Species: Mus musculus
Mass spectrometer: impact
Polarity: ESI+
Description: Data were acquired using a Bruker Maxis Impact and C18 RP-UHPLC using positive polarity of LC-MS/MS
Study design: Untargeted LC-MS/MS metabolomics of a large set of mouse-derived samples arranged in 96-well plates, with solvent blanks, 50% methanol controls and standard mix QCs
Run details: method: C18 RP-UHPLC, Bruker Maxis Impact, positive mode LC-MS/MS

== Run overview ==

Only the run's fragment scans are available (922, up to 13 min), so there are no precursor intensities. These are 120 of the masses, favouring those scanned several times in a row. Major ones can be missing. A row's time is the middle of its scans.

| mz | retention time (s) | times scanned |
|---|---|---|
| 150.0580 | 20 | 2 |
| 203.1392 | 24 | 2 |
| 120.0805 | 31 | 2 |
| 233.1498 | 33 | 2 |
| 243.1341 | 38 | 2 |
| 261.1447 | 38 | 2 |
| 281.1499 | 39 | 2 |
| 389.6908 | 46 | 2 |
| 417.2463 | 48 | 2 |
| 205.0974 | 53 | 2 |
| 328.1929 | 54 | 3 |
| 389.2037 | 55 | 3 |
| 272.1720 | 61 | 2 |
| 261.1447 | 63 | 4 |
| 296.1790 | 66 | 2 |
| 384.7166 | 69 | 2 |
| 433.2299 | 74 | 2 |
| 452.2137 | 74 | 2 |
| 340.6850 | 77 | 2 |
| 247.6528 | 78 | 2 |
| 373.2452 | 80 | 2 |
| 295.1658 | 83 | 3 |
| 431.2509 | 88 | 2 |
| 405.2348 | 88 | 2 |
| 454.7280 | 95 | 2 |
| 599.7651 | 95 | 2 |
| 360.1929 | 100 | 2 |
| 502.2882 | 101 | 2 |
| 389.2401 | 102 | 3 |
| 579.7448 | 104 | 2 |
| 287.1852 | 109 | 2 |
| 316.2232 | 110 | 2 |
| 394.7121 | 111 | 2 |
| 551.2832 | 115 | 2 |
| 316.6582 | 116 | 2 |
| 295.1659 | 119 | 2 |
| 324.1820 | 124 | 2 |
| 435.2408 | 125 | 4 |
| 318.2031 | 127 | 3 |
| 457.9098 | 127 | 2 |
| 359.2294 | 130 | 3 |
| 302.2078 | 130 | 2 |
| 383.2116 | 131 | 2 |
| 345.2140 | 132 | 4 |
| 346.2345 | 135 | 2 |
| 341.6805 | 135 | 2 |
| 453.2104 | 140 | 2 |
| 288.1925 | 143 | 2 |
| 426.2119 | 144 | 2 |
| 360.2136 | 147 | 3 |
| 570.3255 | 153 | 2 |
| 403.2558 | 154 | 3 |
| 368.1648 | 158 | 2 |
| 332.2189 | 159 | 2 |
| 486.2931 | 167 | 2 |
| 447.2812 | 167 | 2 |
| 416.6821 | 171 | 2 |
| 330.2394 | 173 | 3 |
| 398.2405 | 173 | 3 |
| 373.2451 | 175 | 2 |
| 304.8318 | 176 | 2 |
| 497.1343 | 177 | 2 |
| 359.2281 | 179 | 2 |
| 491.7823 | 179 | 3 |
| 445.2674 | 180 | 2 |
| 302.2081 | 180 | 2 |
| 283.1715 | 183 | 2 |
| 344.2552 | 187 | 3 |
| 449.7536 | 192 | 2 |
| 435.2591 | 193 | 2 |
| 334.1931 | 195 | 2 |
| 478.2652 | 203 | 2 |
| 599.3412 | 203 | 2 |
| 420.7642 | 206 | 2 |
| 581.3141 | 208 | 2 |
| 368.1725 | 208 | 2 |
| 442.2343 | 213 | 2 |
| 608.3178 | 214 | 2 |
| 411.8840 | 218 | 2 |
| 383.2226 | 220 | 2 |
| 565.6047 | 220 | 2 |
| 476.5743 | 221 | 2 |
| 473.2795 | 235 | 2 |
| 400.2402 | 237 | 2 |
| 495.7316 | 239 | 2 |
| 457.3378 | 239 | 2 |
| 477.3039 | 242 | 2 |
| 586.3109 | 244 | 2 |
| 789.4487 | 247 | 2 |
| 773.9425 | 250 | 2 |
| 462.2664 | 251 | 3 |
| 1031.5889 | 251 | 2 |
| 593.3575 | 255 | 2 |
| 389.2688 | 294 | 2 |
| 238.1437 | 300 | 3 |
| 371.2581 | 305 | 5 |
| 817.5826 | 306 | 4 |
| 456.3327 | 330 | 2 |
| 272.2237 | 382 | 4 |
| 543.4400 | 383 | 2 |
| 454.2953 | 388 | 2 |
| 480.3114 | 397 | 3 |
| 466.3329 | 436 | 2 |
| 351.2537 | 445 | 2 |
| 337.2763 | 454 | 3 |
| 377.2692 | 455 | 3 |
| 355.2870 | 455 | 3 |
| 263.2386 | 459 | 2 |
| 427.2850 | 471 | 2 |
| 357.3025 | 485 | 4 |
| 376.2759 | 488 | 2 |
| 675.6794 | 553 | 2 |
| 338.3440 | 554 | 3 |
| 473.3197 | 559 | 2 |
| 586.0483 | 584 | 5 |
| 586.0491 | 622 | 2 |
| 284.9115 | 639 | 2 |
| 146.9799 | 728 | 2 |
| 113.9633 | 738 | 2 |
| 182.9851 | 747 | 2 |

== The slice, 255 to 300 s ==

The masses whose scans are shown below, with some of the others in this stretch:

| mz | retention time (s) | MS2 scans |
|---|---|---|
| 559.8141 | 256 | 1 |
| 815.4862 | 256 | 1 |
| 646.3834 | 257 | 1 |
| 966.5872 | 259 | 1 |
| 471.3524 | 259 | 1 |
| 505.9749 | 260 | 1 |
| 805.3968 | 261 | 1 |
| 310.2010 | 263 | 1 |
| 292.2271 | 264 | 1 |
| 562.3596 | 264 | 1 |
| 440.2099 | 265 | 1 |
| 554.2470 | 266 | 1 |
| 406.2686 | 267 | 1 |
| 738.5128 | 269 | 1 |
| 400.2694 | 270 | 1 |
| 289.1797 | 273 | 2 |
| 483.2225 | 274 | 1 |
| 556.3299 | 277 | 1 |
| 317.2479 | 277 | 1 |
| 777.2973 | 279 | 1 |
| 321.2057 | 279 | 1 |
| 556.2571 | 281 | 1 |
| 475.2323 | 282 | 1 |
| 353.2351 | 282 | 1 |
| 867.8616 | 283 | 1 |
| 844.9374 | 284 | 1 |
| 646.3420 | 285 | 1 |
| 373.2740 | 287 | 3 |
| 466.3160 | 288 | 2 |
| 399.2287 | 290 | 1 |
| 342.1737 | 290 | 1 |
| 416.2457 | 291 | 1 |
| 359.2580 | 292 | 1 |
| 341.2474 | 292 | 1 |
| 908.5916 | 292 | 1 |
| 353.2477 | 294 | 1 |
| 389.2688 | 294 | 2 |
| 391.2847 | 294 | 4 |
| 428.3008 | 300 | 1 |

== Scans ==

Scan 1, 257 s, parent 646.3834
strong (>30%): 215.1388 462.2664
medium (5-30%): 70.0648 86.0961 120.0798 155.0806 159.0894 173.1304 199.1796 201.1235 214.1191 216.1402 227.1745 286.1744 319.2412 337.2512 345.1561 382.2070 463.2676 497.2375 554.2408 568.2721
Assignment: Low-mass fragments fit 86.0961 C5H12N+, 70.0648 C4H8N+. No confident formula. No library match.

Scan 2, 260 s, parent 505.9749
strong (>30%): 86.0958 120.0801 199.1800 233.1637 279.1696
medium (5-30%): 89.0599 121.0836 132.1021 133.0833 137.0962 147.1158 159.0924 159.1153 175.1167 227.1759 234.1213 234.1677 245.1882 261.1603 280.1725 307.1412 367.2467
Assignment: Low-mass fragments fit 89.0599 C4H9O2+, 86.0958 C5H12N+. No confident formula. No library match.

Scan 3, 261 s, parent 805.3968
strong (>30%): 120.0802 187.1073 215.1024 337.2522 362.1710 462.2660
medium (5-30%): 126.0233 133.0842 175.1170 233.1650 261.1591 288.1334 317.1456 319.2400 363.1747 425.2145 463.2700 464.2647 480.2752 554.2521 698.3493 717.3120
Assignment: No confident formula. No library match.

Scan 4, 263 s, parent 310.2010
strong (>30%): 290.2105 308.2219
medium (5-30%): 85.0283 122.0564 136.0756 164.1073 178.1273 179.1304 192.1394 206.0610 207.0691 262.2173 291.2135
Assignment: Best ion formula, uncertain: C17H28NO4+. This ion alone may not settle the call. Some main peaks are unassigned, so the spectrum may be mixed.

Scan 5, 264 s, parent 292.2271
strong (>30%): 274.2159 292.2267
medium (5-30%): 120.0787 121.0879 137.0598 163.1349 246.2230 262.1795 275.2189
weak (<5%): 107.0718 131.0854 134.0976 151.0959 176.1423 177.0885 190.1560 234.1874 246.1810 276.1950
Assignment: C18H30NO2+; most likely C18H29NO2 as [M+H]+. No structure assigned.
Annotated peaks: 292.2267 C18H30NO2+ (precursor); 274.2159 C18H28NO+ loss of H2O; 262.1795 C16H24NO2+ loss of C2H6; 246.2230 C17H28N+ loss of CH2O2; 176.1423 C12H18N+; 137.0598 C8H9O2+

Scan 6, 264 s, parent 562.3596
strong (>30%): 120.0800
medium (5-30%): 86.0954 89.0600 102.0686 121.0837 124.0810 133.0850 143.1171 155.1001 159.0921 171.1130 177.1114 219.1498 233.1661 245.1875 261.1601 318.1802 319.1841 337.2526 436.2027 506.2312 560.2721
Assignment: C29H48N5O6+; most likely C29H47N5O6 as [M+H]+. No structure assigned. A better scan would help confirm this.
Annotated peaks: 337.2526 C24H33O+; 261.1601 C15H21N2O2+; 233.1661 C14H21N2O+; 219.1498 C13H19N2O+; 171.1130 C8H15N2O2+; 159.0921 C10H11N2+; 143.1171 C7H15N2O+; 86.0954 C5H12N+

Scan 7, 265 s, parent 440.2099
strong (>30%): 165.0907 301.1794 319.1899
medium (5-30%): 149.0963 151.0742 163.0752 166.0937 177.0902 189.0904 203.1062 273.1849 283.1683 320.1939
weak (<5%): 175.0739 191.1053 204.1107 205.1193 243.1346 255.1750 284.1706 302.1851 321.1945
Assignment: Composition C22H34NO6S+; not identified further.
Annotated peaks: 301.1794 C19H25O3+; 283.1683 C19H23O2+; 203.1062 C13H15O2+; 191.1053 C12H15O2+; 189.0904 C12H13O2+; 177.0902 C11H13O2+; 165.0907 C10H13O2+; 163.0752 C10H11O2+; 151.0742 C9H11O2+; 149.0963 C10H13O+

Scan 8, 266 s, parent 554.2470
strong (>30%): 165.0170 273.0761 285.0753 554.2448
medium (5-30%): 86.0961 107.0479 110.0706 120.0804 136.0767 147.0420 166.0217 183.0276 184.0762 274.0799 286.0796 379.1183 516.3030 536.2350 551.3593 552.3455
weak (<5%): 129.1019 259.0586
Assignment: Mass differences fit H2O to 536.2350. Low-mass fragments fit 86.0961 C5H12N+. No confident formula. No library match.

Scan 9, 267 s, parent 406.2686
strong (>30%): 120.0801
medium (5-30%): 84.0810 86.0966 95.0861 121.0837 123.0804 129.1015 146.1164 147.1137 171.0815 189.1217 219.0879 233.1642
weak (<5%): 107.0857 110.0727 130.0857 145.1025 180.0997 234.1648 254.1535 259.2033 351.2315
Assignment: C22H36N3O4+; most likely C22H35N3O4 as [M+H]+. No structure assigned. Likely class: Polypeptides. A better scan would help confirm this.
Annotated peaks: 233.1642 C14H21N2O+; 189.1217 C8H17N2O3+; 171.0815 C12H11O+; 146.1164 C7H16NO2+; 123.0804 C8H11O+; 107.0857 C8H11+; 95.0861 C7H11+; 86.0966 C5H12N+; 84.0810 C5H10N+

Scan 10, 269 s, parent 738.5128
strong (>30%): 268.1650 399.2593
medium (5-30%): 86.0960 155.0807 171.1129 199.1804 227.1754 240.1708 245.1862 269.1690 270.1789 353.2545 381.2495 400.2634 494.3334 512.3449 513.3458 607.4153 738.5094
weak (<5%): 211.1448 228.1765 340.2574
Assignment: C37H68N7O8+; most likely C37H67N7O8 as [M+H]+. No structure assigned.
Annotated peaks: 738.5094 C37H68N7O8+ (precursor); 268.1650 C13H22N3O3+; 245.1862 C12H25N2O3+; 240.1708 C12H22N3O2+; 227.1754 C12H23N2O2+; 211.1448 C11H19N2O2+; 199.1804 C11H23N2O+; 171.1129 C8H15N2O2+; 155.0807 C7H11N2O2+; 86.0960 C5H12N+

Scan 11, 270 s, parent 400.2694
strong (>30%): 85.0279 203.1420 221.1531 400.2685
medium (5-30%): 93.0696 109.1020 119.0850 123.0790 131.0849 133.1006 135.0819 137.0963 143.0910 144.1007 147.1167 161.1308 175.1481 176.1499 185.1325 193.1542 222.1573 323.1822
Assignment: CAR 14:2;O2, C21H37NO6, [M+H]+; acylcarnitine by its class-specific fragments. The places of the oxygens and of any double bond are not determined.
Annotated peaks: 400.2685 C21H38NO6+ (precursor); 323.1822 C18H27O5+; 221.1531 C14H21O2+; 203.1420 C14H19O+; 185.1325 C14H17+; 175.1481 C13H19+; 161.1308 C12H17+; 144.1007 C7H14NO2+; 137.0963 C9H13O+; 135.0819 C9H11O+; 133.1006 C10H13+; 131.0849 C10H11+; 123.0790 C8H11O+; 119.0850 C9H11+; 109.1020 C8H13+; 93.0696 C7H9+; 85.0279 C4H5O2+

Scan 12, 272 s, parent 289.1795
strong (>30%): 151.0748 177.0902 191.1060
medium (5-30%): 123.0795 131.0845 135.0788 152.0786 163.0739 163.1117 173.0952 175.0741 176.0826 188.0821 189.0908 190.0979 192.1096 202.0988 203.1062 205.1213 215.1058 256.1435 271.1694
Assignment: C18H25O3+; most likely C18H24O3 as [M+H]+. No structure assigned.
Annotated peaks: 271.1694 C18H23O2+ loss of H2O; 215.1058 C14H15O2+ loss of C4H10O; 205.1213 C13H17O2+ loss of C5H8O; 203.1062 C13H15O2+ loss of C5H10O; 191.1060 C12H15O2+ loss of C6H10O; 189.0908 C12H13O2+; 177.0902 C11H13O2+; 175.0741 C11H11O2+; 173.0952 C12H13O+; 163.1117 C11H15O+; 163.0739 C10H11O2+; 151.0748 C9H11O2+; 135.0788 C9H11O+; 131.0845 C10H11+; 123.0795 C8H11O+

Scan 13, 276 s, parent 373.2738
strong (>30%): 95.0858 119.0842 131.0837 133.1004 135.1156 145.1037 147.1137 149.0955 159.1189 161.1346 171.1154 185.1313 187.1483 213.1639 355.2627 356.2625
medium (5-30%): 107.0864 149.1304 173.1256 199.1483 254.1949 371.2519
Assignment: Composition C24H37O3+; not identified further. Likely class: Steroids and steroid derivatives.
Annotated peaks: 355.2627 C24H35O2+ loss of H2O; 213.1639 C16H21+; 199.1483 C15H19+; 187.1483 C14H19+; 185.1313 C14H17+; 171.1154 C13H15+; 149.0955 C10H13O+; 135.1156 C10H15+; 133.1004 C10H13+; 131.0837 C10H11+; 119.0842 C9H11+; 107.0864 C8H11+; 95.0858 C7H11+

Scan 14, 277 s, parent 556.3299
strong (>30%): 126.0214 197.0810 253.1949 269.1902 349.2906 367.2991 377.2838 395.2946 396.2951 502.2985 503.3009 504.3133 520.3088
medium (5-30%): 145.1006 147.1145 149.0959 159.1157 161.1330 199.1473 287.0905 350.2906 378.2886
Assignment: C29H50NO7S+; most likely C29H49NO7S as [M+H]+. No structure assigned.
Chance of each structure for C29H49NO7S [M+H]+: CC(=CCCC(C)C1CCC2C3C(O)C(O)C4CC(O)CCC4(C)C3CCC12C)C(=O)NCCS(=O)(=O)O (in silico) 0.07; CC(CCCC(C)C1CCC2C3C(=O)CC4CC(O)CCC4(C)C3CC(O)C12C)C(=O)NCCS(=O)(=O)O (in silico) 0.03; something else 0.90
Annotated peaks: 520.3088 C29H46NO5S+ loss of 2 H2O; 502.2985 C29H44NO4S+ loss of 3 H2O; 253.1949 C19H25+; 199.1473 C15H19+; 197.0810 C10H13O4+; 161.1330 C12H17+; 159.1157 C12H15+; 149.0959 C10H13O+; 145.1006 C11H13+; 126.0214 C2H8NO3S+

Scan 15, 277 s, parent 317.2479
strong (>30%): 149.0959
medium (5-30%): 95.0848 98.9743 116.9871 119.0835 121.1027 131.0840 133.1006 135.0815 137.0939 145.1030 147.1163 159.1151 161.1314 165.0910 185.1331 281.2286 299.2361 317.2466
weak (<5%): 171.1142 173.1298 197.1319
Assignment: Composition C21H33O2+; not identified further.
Chance of each structure for C21H32O2 [M+H]+: CC(=O)C1=CCC2C3CCC4CC(O)CCC4(C)C3CCC12C 0.22; Aglawone, CC=C1C(=O)CC2C3CCC4CC(O)CCC4(C)C3CCC12C 0.05; CC(=O)C1CC(=O)C2C3CCC4CCCCC4(C)C3CCC12C 0.04; CC12CCC(O)CC1CCC1C2CCC23CCC(=O)C2CCC13 0.04; something else 0.65
Annotated peaks: 317.2466 C21H33O2+ (precursor); 299.2361 C21H31O+ loss of H2O; 281.2286 C21H29+ loss of 2 H2O; 185.1331 C14H17+; 165.0910 C10H13O2+; 161.1314 C12H17+; 159.1151 C12H15+; 149.0959 C10H13O+; 135.0815 C9H11O+; 133.1006 C10H13+; 131.0840 C10H11+; 121.1027 C9H13+; 95.0848 C7H11+

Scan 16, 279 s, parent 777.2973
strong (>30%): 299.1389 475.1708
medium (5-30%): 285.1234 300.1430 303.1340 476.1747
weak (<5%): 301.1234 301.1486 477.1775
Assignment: C39H45N4O13+; most likely C39H44N4O13 as [M+H]+. No structure assigned. Likely class: Tetrapyrroles and derivatives.
Annotated peaks: 303.1340 C16H19N2O4+; 299.1389 C17H19N2O3+; 285.1234 C16H17N2O3+

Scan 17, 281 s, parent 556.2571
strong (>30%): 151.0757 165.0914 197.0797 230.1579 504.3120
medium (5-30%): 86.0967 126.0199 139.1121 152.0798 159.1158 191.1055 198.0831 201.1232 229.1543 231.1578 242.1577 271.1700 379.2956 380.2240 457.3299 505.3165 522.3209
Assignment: C27H42NO9S+; most likely C27H41NO9S as [M+H]+. No structure assigned. A better scan would help confirm this.
Chance of each structure for C27H41NO9S [M+H]+: CSCCNC(=O)C(C)CCCC1(C)CCc2cc(OC3OC(C(=O)O)C(O)C(O)C3O)c(C)c(C)c2O1 (in silico) 0.14; something else 0.86
Annotated peaks: 380.2240 C21H34NO3S+; 242.1577 C13H24NOS+; 231.1578 C12H23O4+; 230.1579 C12H24NOS+; 197.0797 C10H13O4+; 191.1055 C12H15O2+; 165.0914 C10H13O2+; 159.1158 C12H15+; 151.0757 C9H11O2+; 139.1121 C9H15O+; 126.0199 C5H4NO3+; 86.0967 C5H12N+

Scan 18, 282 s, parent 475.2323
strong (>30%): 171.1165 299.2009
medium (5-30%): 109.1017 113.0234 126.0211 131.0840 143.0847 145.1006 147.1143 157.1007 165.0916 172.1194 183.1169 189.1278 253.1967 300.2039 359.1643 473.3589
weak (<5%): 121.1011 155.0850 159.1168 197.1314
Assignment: C26H35O8+; most likely C26H34O8 as [M+H]+. No structure assigned.
Annotated peaks: 359.1643 C24H23O3+; 299.2009 C20H27O2+; 253.1967 C19H25+; 197.1314 C15H17+; 189.1278 C13H17O+; 183.1169 C14H15+; 171.1165 C13H15+; 165.0916 C10H13O2+; 159.1168 C12H15+; 157.1007 C12H13+; 155.0850 C12H11+; 145.1006 C11H13+; 143.0847 C11H11+; 131.0840 C10H11+; 121.1011 C9H13+; 113.0234 C5H5O3+; 109.1017 C8H13+

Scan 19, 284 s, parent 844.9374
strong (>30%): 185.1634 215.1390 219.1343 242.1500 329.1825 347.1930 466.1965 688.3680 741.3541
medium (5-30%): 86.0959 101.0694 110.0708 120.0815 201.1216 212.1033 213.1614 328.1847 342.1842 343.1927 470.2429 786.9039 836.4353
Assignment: Low-mass fragments fit 101.0694 C4H9N2O+, 86.0959 C5H12N+. No confident formula. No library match.

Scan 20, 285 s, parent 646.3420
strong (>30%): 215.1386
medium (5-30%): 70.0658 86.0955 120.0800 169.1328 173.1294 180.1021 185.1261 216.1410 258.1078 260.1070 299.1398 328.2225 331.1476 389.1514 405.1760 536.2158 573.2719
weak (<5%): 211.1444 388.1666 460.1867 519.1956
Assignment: Low-mass fragments fit 86.0955 C5H12N+, 70.0658 C4H8N+. No confident formula. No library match.

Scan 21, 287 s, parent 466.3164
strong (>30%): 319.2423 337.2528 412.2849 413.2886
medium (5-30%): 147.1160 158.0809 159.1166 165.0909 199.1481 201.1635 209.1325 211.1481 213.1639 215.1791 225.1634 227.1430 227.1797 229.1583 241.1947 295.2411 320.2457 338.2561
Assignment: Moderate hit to glycocholic acid, CC(CCC(=O)NCC(=O)O)C1CCC2C3C(O)CC4CC(O)CCC4(C)C3CC(O)C12C; C26H43NO6 as [M+H]+. The formula is firmer than the structure. The isomer glycohyocholic acid (CC(CCC(=O)NCC(=O)O)C1CCC2C3C(O)C(O)C4CC(O)CCC4(C)C3CCC12C) fits about as well. Belongs to Lipids and lipid-like molecules > Steroids and steroid derivatives.
Annotated peaks: 412.2849 C26H38NO3+ loss of 3 H2O; 337.2528 C24H33O+; 319.2423 C24H31+; 241.1947 C18H25+; 229.1583 C16H21O+; 227.1797 C17H23+; 227.1430 C16H19O+; 225.1634 C17H21+; 213.1639 C16H21+; 211.1481 C16H19+; 209.1325 C16H17+; 201.1635 C15H21+; 199.1481 C15H19+; 159.1166 C12H15+; 158.0809 C7H12NO3+

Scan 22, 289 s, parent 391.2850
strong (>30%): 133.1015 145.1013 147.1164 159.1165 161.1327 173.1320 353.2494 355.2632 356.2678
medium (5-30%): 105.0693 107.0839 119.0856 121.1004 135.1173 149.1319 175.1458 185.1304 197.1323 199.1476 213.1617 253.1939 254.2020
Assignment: C24H39O4+; most likely C24H38O4 as [M+H]+. No structure assigned. Likely class: Steroids and steroid derivatives.
Chance of each structure: CC(CCC(=O)O)C1CCC2C3CC(=O)C4CC(O)CCC4(C)C3CCC12C as [M+H]+ 0.16; 3beta,7beta-Dihydroxychol-5-en-24-oic Acid, CC(CCC(=O)O)C1CCC2C3C(O)C=C4CC(O)CCC4(C)C3CCC12C as [M+H]+ 0.06; Muricholic acid, CC(CCC(=O)O)C1CCC2C3C(O)C(O)C4CC(O)CCC4(C)C3CCC12C as [M+H-H2O]+ 0.04; 12alpha-hydroxy-3-oxo-5beta-cholan-24-oate, CC(CCC(=O)O)C1CCC2C3CCC4CC(=O)CCC4(C)C3CC(O)C12C as [M+H]+ 0.04; something else 0.70
Annotated peaks: 355.2632 C24H35O2+ loss of 2 H2O; 213.1617 C16H21+; 199.1476 C15H19+; 197.1323 C15H17+; 185.1304 C14H17+; 173.1320 C13H17+; 161.1327 C12H17+; 159.1165 C12H15+; 149.1319 C11H17+; 145.1013 C11H13+; 135.1173 C10H15+; 133.1015 C10H13+; 121.1004 C9H13+; 119.0856 C9H11+; 107.0839 C8H11+; 105.0693 C8H9+

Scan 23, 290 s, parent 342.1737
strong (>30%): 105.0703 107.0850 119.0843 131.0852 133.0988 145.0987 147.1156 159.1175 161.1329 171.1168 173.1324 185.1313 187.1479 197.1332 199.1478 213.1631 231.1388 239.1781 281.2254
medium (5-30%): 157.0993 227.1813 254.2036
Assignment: Low-mass fragments fit 161.1329 C12H17+, 105.0703 C8H9+. Tentative formulas, best first: C20H24NO4+ 0.10. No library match.

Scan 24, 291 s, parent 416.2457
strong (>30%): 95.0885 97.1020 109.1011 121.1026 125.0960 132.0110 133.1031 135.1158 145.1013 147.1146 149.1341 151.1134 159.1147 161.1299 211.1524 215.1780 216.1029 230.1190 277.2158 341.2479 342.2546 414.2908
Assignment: Low-mass fragments fit 151.1134 C10H15O+, 149.1341 C11H17+, 121.1026 C9H13+, 97.1020 C7H13+. No confident formula. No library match.

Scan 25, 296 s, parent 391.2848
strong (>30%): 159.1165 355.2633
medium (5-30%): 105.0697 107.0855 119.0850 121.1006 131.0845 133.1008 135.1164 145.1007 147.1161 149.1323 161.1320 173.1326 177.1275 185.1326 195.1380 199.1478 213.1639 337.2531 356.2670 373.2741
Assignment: Best ion formula, uncertain: C24H39O4+.
Annotated peaks: 373.2741 C24H37O3+ loss of H2O; 355.2633 C24H35O2+ loss of 2 H2O; 337.2531 C24H33O+ loss of 3 H2O; 213.1639 C16H21+; 199.1478 C15H19+; 195.1380 C12H19O2+; 185.1326 C14H17+; 177.1275 C12H17O+; 173.1326 C13H17+; 161.1320 C12H17+; 159.1165 C12H15+; 149.1323 C11H17+; 145.1007 C11H13+; 135.1164 C10H15+; 133.1008 C10H13+; 131.0845 C10H11+; 121.1006 C9H13+; 119.0850 C9H11+; 107.0855 C8H11+; 105.0697 C8H9+

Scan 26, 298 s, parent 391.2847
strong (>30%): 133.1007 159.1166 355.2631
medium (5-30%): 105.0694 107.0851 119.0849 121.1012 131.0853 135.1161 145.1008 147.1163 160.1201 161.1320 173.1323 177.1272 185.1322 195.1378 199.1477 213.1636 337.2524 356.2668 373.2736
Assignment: Best ion formula, uncertain: C24H39O4+.
Annotated peaks: 373.2736 C24H37O3+ loss of H2O; 355.2631 C24H35O2+ loss of 2 H2O; 337.2524 C24H33O+ loss of 3 H2O; 213.1636 C16H21+; 199.1477 C15H19+; 195.1378 C12H19O2+; 185.1322 C14H17+; 177.1272 C12H17O+; 173.1323 C13H17+; 161.1320 C12H17+; 159.1166 C12H15+; 145.1008 C11H13+; 135.1161 C10H15+; 133.1007 C10H13+; 131.0853 C10H11+; 121.1012 C9H13+; 119.0849 C9H11+; 107.0851 C8H11+; 105.0694 C8H9+

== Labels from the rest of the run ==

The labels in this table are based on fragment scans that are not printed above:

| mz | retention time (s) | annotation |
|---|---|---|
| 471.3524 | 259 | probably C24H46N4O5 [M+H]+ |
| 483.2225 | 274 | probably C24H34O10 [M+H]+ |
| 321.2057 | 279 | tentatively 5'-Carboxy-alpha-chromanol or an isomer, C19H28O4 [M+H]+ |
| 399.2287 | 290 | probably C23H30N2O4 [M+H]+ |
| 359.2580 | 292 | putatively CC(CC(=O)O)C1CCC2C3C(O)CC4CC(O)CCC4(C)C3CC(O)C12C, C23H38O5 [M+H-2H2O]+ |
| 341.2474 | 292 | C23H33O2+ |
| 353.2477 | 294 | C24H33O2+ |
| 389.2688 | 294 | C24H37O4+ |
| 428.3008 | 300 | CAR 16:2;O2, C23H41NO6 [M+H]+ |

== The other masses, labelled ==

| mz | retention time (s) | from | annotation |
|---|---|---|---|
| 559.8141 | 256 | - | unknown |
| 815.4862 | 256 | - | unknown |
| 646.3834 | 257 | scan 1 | unknown |
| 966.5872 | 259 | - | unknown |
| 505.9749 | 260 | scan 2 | unknown |
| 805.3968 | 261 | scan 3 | unknown |
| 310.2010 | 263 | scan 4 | tentatively C17H28NO4+ (the spectrum may be mixed) |
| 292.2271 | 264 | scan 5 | probably C18H29NO2 [M+H]+ |
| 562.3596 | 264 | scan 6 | probably C29H47N5O6 [M+H]+ |
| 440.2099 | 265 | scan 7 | C22H34NO6S+ |
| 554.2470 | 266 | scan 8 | unknown |
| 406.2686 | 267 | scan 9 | probably C22H35N3O4 [M+H]+ |
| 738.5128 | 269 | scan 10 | probably C37H67N7O8 [M+H]+ |
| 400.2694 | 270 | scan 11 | CAR 14:2;O2, C21H37NO6 [M+H]+ |
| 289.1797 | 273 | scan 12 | probably C18H24O3 [M+H]+ |
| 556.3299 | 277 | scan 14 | probably C29H49NO7S [M+H]+ |
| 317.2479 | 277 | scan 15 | C21H33O2+ |
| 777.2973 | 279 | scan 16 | probably C39H44N4O13 [M+H]+ |
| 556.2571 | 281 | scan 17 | probably C27H41NO9S [M+H]+ |
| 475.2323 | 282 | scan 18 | probably C26H34O8 [M+H]+ |
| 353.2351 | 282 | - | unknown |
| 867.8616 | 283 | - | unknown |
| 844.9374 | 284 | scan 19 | unknown |
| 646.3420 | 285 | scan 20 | unknown |
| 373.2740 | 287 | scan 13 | C24H37O3+ |
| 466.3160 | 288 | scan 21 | tentatively glycocholic acid or an isomer, C26H43NO6 [M+H]+ |
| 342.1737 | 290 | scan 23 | unknown |
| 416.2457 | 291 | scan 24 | unknown |
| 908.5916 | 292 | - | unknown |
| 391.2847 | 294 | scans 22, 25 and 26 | probably C24H38O4 [M+H]+ |